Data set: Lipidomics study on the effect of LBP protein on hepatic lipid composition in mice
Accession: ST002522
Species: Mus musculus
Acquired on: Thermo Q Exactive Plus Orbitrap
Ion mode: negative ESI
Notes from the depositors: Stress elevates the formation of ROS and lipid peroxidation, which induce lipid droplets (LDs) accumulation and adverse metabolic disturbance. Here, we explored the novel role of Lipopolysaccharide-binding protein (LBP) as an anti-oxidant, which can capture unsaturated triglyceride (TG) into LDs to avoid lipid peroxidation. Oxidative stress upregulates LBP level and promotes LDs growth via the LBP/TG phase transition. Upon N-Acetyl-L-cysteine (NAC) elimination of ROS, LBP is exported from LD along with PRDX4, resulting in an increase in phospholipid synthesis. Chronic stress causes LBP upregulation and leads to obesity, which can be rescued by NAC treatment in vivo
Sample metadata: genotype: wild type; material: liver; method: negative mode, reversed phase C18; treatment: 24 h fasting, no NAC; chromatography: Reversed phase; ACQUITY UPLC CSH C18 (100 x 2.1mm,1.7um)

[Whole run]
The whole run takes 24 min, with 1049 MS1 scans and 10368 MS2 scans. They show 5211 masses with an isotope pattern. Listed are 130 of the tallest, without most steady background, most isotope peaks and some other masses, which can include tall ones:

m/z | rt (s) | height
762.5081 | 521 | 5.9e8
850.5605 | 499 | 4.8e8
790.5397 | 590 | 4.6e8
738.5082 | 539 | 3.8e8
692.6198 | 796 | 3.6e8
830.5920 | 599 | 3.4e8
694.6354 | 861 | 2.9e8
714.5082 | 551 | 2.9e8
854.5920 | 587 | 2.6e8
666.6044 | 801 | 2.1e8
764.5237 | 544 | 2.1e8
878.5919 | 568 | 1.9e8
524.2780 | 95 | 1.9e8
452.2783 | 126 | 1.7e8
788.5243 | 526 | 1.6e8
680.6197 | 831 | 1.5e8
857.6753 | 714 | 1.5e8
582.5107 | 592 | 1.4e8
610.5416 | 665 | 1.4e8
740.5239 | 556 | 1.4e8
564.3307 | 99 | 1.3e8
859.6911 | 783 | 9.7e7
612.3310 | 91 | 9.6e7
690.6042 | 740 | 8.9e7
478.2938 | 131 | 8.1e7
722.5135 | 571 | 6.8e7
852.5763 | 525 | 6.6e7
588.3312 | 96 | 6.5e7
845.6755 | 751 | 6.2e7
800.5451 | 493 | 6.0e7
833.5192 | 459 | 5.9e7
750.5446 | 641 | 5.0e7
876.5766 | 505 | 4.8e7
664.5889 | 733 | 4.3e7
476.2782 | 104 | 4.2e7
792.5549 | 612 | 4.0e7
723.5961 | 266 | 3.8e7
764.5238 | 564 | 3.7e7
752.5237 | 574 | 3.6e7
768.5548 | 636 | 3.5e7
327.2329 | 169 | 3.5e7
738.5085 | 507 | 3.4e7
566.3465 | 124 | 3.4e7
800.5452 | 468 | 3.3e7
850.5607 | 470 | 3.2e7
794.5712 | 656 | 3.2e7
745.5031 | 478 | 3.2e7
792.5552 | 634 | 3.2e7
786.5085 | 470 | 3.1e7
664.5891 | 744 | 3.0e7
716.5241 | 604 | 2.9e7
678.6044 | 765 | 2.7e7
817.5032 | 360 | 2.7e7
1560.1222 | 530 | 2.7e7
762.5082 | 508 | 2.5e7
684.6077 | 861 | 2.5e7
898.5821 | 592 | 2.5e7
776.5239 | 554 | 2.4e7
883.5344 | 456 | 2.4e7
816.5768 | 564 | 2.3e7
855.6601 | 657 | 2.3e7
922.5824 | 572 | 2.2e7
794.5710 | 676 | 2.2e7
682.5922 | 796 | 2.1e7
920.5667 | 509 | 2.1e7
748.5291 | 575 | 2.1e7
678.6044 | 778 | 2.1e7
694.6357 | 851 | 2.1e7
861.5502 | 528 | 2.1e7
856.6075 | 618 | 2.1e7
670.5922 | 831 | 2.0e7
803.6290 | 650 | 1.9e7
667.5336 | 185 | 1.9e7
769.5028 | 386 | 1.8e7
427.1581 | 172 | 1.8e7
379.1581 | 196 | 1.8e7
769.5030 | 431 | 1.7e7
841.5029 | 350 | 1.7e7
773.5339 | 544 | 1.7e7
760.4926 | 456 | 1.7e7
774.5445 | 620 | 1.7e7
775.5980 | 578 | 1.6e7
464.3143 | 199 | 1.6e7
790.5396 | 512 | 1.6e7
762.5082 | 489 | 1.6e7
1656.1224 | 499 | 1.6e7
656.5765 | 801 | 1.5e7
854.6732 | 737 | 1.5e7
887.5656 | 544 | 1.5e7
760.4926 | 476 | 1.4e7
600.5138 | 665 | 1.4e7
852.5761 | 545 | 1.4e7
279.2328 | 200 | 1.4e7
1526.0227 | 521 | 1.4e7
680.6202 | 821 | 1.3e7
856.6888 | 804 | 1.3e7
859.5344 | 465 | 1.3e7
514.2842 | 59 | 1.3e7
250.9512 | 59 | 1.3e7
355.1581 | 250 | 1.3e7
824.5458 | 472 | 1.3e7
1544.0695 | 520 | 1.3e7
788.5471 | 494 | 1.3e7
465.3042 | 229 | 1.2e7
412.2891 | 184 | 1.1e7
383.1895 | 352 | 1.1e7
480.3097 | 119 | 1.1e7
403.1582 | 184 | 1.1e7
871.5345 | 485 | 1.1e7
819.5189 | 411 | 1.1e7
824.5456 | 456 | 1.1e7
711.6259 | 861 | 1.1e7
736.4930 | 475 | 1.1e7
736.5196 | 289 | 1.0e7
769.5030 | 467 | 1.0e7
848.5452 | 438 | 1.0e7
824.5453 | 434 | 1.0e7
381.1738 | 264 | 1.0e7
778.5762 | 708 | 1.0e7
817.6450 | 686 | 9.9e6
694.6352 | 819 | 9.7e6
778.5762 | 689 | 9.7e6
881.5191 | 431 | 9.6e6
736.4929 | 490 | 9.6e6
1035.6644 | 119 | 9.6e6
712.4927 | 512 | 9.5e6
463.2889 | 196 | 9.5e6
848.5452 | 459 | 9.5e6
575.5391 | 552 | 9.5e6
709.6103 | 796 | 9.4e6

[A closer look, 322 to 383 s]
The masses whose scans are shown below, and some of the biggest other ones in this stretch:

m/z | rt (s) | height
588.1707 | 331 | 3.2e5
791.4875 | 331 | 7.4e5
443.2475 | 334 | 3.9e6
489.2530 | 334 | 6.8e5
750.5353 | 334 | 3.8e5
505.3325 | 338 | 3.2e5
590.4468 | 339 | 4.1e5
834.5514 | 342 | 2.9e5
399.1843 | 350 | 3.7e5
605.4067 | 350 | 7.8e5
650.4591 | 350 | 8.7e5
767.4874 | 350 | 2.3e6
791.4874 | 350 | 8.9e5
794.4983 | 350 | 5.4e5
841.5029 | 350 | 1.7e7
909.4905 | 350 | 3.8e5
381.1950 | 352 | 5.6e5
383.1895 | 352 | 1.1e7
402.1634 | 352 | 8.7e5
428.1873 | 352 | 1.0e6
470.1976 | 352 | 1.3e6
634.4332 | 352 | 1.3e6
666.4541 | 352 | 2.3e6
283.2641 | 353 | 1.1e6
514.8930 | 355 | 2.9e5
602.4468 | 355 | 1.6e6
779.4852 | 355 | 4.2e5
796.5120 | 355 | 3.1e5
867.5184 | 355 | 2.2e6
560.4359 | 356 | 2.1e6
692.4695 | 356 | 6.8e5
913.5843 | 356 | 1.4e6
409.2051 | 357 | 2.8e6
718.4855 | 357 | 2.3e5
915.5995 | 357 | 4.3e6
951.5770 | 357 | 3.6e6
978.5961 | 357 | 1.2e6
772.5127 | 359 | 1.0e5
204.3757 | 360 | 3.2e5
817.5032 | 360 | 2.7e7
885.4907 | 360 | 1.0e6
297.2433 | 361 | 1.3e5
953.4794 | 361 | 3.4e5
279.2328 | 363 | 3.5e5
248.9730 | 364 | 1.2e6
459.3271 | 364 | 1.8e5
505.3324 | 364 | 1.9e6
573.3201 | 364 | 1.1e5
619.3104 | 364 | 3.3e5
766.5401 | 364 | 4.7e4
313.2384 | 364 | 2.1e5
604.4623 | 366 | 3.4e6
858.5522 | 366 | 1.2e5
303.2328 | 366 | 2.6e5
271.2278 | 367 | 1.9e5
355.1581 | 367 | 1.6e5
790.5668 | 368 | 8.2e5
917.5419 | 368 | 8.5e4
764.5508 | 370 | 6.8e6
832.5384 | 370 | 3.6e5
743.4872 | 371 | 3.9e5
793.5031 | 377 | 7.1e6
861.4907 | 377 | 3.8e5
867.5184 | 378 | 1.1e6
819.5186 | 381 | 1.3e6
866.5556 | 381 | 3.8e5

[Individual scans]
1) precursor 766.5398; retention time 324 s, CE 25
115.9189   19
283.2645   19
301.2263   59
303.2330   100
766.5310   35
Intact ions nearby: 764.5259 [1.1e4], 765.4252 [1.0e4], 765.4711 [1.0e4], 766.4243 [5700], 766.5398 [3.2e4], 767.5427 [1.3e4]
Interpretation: Ion C43H77NO8P-, likely [M-H]- of C43H78NO8P; structure open. Likely class: Glycerophospholipids.

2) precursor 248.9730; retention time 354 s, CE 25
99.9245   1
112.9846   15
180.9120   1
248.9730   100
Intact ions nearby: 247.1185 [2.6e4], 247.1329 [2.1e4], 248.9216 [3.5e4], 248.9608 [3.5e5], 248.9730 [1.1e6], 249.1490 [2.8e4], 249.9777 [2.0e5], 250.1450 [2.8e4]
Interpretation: Reads as inorganic or metal-containing ion. This scan alone may not settle the call.

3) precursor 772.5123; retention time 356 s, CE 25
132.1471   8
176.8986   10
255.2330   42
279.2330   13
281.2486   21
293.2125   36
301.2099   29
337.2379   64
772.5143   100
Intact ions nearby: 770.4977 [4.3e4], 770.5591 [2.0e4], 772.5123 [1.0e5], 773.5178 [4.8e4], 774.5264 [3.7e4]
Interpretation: Ion formula probably C41H75NO10P-.

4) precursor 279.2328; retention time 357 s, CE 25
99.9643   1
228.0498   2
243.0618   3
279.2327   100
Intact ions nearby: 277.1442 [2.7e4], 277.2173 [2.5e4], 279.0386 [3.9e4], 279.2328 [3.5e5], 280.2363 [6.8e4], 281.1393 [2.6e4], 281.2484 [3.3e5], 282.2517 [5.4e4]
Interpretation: Ion formula probably C18H31O2-. May be an in-source fragment.

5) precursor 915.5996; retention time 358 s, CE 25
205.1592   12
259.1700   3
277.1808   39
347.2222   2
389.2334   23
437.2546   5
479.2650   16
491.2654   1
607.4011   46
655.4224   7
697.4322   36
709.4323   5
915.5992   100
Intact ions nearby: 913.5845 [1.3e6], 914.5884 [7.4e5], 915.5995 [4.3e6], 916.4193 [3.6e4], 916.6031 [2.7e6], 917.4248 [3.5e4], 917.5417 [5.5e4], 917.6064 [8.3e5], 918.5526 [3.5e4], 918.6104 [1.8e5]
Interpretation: Tentatively CC(C)(C)c1cc(CCC(=O)OCC(CO)(COC(=O)CCc2cc(C(C)(C)C)c(O)c(C(C)(C)C)c2)COC(=O)CCc2cc(C(C)(C)C)c(O)c(C(C)(C)C)c2)cc(C(C)(C)C)c1O or a related isomer (C56H84O10, [M-H]-). Likely class: Benzene and substituted derivatives.
Possible structures for C56H84O10 [M-H]- (probability):
  CC(C)(C)c1cc(CCC(=O)OCC(CO)(COC(=O)CCc2cc(C(C)(C)C)c(O)c(C(C)(C)C)c2)COC(=O)CCc2cc(C(C)(C)C)c(O)c(C(C)(C)C)c2)cc(C(C)(C)C)c1O, p=0.43
  not listed, p=0.57

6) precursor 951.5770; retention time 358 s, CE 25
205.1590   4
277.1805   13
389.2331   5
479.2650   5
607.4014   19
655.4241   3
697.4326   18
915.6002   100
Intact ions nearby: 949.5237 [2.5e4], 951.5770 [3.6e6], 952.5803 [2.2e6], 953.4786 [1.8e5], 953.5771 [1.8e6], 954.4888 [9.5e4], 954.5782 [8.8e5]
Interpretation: Comes out with scan 5, and together they fit one molecule, C56H84O10, as [M-H]- there and [M+Cl]- here. That would make the ion C56H84ClO10-.
Possible structures for C56H84O10 [M+Cl]- (probability):
  CC(C)(C)c1cc(CCC(=O)OCC(CO)(COC(=O)CCc2cc(C(C)(C)C)c(O)c(C(C)(C)C)c2)COC(=O)CCc2cc(C(C)(C)C)c(O)c(C(C)(C)C)c2)cc(C(C)(C)C)c1O, p=0.50
  not listed, p=0.50

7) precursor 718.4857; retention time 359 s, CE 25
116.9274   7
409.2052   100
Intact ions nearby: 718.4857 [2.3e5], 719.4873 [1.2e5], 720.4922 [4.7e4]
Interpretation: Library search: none. Formula candidates: C48H64NO4- 0.09.

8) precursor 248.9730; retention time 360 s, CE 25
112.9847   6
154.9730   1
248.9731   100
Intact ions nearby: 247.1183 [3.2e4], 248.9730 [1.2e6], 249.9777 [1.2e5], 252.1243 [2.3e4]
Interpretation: Reads as inorganic or metal-containing ion. This scan alone may not settle the call.

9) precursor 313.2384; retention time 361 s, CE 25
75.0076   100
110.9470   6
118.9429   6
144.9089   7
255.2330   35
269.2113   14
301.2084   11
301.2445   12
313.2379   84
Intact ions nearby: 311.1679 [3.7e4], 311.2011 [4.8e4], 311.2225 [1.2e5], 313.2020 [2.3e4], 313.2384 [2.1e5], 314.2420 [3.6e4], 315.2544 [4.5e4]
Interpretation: Ion C18H33O4-, likely [M-H]- of C18H34O4; structure open.

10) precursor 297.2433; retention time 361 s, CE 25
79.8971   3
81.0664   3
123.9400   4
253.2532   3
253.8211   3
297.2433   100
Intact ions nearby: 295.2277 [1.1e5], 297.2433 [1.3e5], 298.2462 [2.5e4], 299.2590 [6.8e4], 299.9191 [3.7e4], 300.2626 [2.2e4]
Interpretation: Ion formula probably C18H33O3-.

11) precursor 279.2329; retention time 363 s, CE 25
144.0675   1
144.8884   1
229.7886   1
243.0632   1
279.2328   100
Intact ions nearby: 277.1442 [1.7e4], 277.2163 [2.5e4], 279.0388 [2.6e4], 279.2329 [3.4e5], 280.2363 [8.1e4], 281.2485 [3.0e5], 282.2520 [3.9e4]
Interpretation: Ion formula probably C18H31O2-. May be an in-source fragment.

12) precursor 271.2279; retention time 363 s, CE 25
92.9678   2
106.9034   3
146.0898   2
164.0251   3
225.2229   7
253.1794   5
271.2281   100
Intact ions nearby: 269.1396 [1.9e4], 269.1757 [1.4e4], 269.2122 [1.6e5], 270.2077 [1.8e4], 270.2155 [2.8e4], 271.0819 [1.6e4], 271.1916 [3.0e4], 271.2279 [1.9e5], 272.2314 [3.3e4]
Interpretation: Ion formula C16H31O3-; adduct and structure open.

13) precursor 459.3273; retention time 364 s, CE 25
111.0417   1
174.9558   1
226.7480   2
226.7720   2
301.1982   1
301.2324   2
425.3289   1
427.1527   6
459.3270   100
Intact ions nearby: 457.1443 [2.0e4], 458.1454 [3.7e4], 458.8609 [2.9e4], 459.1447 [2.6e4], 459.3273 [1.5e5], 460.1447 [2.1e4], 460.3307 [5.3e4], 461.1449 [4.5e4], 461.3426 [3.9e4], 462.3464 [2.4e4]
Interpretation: Ion formula probably C32H43O2-. Another ion of the same compound would help confirm this.

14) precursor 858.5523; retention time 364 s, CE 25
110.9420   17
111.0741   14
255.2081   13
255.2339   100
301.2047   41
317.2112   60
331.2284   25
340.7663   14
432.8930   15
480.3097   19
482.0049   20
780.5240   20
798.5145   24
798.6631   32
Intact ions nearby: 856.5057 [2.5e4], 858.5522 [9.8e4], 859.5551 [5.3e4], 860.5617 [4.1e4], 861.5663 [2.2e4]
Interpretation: Ion formula probably C45H81NO12P-. This scan alone may not settle the call.

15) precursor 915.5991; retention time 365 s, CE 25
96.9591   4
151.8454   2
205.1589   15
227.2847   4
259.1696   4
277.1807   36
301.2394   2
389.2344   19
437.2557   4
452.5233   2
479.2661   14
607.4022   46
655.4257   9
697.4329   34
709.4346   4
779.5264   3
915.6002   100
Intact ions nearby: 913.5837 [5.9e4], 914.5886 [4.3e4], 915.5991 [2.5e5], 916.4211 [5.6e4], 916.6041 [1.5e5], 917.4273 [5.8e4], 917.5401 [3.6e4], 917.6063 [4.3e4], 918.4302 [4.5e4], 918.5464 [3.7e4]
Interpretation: Ion formula C56H83O10-; adduct and structure open.

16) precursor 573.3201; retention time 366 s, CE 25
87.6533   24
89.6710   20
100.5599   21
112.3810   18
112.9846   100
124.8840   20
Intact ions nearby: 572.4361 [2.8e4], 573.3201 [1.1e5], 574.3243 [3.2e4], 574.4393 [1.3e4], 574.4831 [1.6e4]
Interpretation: Ion formula probably C34H46NaO6-. Another ion of the same compound would help confirm this.

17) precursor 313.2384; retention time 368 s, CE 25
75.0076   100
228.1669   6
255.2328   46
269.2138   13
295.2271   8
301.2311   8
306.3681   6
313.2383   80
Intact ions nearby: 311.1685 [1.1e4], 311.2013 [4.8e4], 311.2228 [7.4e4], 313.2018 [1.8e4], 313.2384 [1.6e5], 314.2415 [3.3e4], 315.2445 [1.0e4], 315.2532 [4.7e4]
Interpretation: Ion C18H33O4-, likely [M-H]- of C18H34O4; structure open.

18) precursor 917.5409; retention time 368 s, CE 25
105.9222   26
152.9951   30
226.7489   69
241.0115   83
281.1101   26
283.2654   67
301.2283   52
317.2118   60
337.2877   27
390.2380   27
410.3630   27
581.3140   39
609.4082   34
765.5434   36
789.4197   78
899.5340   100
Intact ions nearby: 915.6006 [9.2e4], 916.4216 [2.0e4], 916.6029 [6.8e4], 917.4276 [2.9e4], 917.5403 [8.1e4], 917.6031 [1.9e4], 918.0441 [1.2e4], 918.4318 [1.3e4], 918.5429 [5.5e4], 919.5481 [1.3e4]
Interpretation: Ion formula probably C47H82O15P-.

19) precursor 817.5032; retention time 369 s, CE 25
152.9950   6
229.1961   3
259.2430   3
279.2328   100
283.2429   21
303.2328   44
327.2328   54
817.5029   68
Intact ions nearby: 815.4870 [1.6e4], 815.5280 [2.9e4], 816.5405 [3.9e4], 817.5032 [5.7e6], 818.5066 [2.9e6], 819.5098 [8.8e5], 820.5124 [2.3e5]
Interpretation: Level 3: PG 40:8 | C46H75O10P | [M-H]-.

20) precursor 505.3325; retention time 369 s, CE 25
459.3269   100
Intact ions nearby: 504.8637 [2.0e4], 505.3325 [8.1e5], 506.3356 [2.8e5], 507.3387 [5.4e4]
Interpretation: Ion formula probably C33H45O4-. This scan alone may not settle the call.

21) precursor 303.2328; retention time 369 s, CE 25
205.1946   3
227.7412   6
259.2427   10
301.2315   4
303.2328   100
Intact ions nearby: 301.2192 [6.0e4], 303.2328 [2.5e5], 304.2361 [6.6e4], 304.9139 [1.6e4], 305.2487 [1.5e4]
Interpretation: Ion formula C20H31O2-; adduct and structure open. May be an in-source fragment.

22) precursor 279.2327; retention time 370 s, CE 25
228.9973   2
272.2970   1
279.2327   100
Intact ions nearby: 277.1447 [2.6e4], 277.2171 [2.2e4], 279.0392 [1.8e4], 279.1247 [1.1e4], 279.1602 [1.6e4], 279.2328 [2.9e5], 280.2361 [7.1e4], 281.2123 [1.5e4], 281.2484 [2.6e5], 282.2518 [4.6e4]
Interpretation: Ion formula probably C18H31O2-. This scan alone may not settle the call.

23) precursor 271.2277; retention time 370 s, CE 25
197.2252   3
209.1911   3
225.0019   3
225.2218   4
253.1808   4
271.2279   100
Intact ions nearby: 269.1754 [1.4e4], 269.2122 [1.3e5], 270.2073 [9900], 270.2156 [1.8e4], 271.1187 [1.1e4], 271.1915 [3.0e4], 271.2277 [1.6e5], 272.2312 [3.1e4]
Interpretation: Ion formula probably C16H31O3-.

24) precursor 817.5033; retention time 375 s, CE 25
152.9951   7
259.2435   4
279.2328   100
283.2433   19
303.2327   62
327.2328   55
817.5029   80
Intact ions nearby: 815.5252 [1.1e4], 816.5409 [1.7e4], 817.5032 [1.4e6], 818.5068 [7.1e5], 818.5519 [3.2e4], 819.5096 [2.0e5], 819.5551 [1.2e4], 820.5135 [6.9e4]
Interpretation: phosphatidylglycerol (or its isomer BMP); PG 40:8; C46H75O10P; [M-H]-. Only the total of carbons and double bonds is known.

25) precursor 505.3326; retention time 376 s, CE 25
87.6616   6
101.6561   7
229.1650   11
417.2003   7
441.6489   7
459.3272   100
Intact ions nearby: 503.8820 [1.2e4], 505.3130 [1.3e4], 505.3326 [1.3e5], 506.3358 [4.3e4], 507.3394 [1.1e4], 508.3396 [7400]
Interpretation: Ion formula probably C33H45O4-.

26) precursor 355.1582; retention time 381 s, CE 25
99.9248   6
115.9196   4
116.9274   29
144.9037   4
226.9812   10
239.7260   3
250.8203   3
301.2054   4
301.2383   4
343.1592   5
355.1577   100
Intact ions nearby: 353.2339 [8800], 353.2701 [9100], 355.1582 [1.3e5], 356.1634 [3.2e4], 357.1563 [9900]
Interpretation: Likely iron adduct ion: FeC17H31O4-.

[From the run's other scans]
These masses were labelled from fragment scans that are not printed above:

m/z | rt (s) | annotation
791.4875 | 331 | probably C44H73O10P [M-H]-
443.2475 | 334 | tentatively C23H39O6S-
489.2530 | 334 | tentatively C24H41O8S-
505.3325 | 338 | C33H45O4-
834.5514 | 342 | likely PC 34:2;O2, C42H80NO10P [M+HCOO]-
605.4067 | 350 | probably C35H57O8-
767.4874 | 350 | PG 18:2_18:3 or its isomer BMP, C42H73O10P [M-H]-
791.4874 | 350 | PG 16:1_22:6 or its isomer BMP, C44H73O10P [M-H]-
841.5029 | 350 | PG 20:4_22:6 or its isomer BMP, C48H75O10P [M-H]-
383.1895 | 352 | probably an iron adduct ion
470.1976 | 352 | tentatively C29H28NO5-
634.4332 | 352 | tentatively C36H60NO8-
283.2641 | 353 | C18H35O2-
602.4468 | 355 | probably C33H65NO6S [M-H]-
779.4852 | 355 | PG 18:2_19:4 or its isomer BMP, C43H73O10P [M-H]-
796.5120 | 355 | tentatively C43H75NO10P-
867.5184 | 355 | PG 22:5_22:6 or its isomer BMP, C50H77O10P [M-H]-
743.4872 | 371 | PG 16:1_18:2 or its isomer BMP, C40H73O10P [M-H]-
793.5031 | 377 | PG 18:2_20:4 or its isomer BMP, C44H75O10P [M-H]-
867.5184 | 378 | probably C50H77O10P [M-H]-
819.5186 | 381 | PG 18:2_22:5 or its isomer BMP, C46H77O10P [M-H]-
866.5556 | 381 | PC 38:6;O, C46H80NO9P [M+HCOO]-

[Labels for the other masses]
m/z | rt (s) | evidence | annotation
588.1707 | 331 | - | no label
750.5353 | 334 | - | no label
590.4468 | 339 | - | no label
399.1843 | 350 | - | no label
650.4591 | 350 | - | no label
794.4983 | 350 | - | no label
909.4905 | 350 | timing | probably [M-H+HCOONa]- of the molecule that gives 841.5029 (PG 20:4_22:6 or its isomer BMP)
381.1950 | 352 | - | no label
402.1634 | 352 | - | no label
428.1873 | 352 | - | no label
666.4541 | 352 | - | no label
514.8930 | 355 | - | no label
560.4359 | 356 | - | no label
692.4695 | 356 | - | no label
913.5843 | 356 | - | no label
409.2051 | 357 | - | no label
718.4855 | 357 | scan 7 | no label
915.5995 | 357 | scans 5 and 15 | tentatively CC(C)(C)c1cc(CCC(=O)OCC(CO)(COC(=O)CCc2cc(C(C)(C)C)c(O)c(C(C)(C)C)c2)COC(=O)CCc2cc(C(C)(C)C)c(O)c(C(C)(C)C)c2)cc(C(C)(C)C)c1O or an isomer, C56H84O10 [M-H]-, usually a lab contaminant
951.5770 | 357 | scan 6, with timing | probably [M+Cl]- of the molecule that gives 915.5995 (C56H84O10), usually a lab contaminant
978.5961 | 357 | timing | probably [M+NO3]- of the molecule that gives 915.5995 (C56H84O10), usually a lab contaminant
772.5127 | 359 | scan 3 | tentatively C41H75NO10P-
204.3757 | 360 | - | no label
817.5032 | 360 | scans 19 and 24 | PG 40:8 or its isomer BMP, C46H75O10P [M-H]-
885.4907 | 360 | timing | probably [M-H+HCOONa]- of the molecule that gives 817.5032 (PG 40:8 or its isomer BMP)
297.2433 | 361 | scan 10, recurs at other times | tentatively C18H33O3- (perhaps background, or a peak's tail)
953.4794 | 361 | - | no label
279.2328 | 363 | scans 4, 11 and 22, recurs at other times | tentatively C18H31O2- (perhaps background, or a peak's tail)
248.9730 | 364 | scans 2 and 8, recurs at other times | probably an inorganic or metal-containing ion (perhaps background, or a peak's tail)
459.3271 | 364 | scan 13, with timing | C32H43O2-, probably an in-source fragment of the molecule that gives 505.3324 (tentatively C33H45O4-)
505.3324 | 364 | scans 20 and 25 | tentatively C33H45O4-
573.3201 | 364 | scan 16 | tentatively C34H46NaO6-
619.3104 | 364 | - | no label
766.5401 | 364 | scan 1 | probably C43H78NO8P [M-H]-
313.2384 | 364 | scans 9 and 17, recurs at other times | probably C18H34O4 [M-H]- (perhaps background, or a peak's tail)
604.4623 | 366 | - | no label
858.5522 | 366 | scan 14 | tentatively C45H81NO12P-
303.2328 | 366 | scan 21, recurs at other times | probably C20H31O2- (perhaps background, or a peak's tail)
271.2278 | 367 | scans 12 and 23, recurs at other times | probably C16H31O3- (perhaps background, or a peak's tail)
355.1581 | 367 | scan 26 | probably an iron adduct ion
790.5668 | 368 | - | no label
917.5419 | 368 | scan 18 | tentatively C47H82O15P-
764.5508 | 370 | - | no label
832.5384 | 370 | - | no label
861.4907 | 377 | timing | probably [M-H+HCOONa]- of the molecule that gives 793.5031 (PG 18:2_20:4 or its isomer BMP)

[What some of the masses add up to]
- At 350 s, 2 masses probably come from one molecule, PG 20:4_22:6 or its isomer BMP (C48H75O10P): 841.5029 [M-H]- and 909.4905 [M-H+HCOONa]-.
- At 357 s, 3 masses probably come from one molecule, tentatively CC(C)(C)c1cc(CCC(=O)OCC(CO)(COC(=O)CCc2cc(C(C)(C)C)c(O)c(C(C)(C)C)c2)COC(=O)CCc2cc(C(C)(C)C)c(O)c(C(C)(C)C)c2)cc(C(C)(C)C)c1O or an isomer (C56H84O10), usually a lab contaminant: 915.5995 [M-H]-, 951.5770 [M+Cl]- and 978.5961 [M+NO3]-.
- At 360 s, 2 masses probably come from one molecule, PG 40:8 or its isomer BMP (C46H75O10P): 817.5032 [M-H]- and 885.4907 [M-H+HCOONa]-.
- At 377 s, 2 masses probably come from one molecule, PG 18:2_20:4 or its isomer BMP (C44H75O10P): 793.5031 [M-H]- and 861.4907 [M-H+HCOONa]-.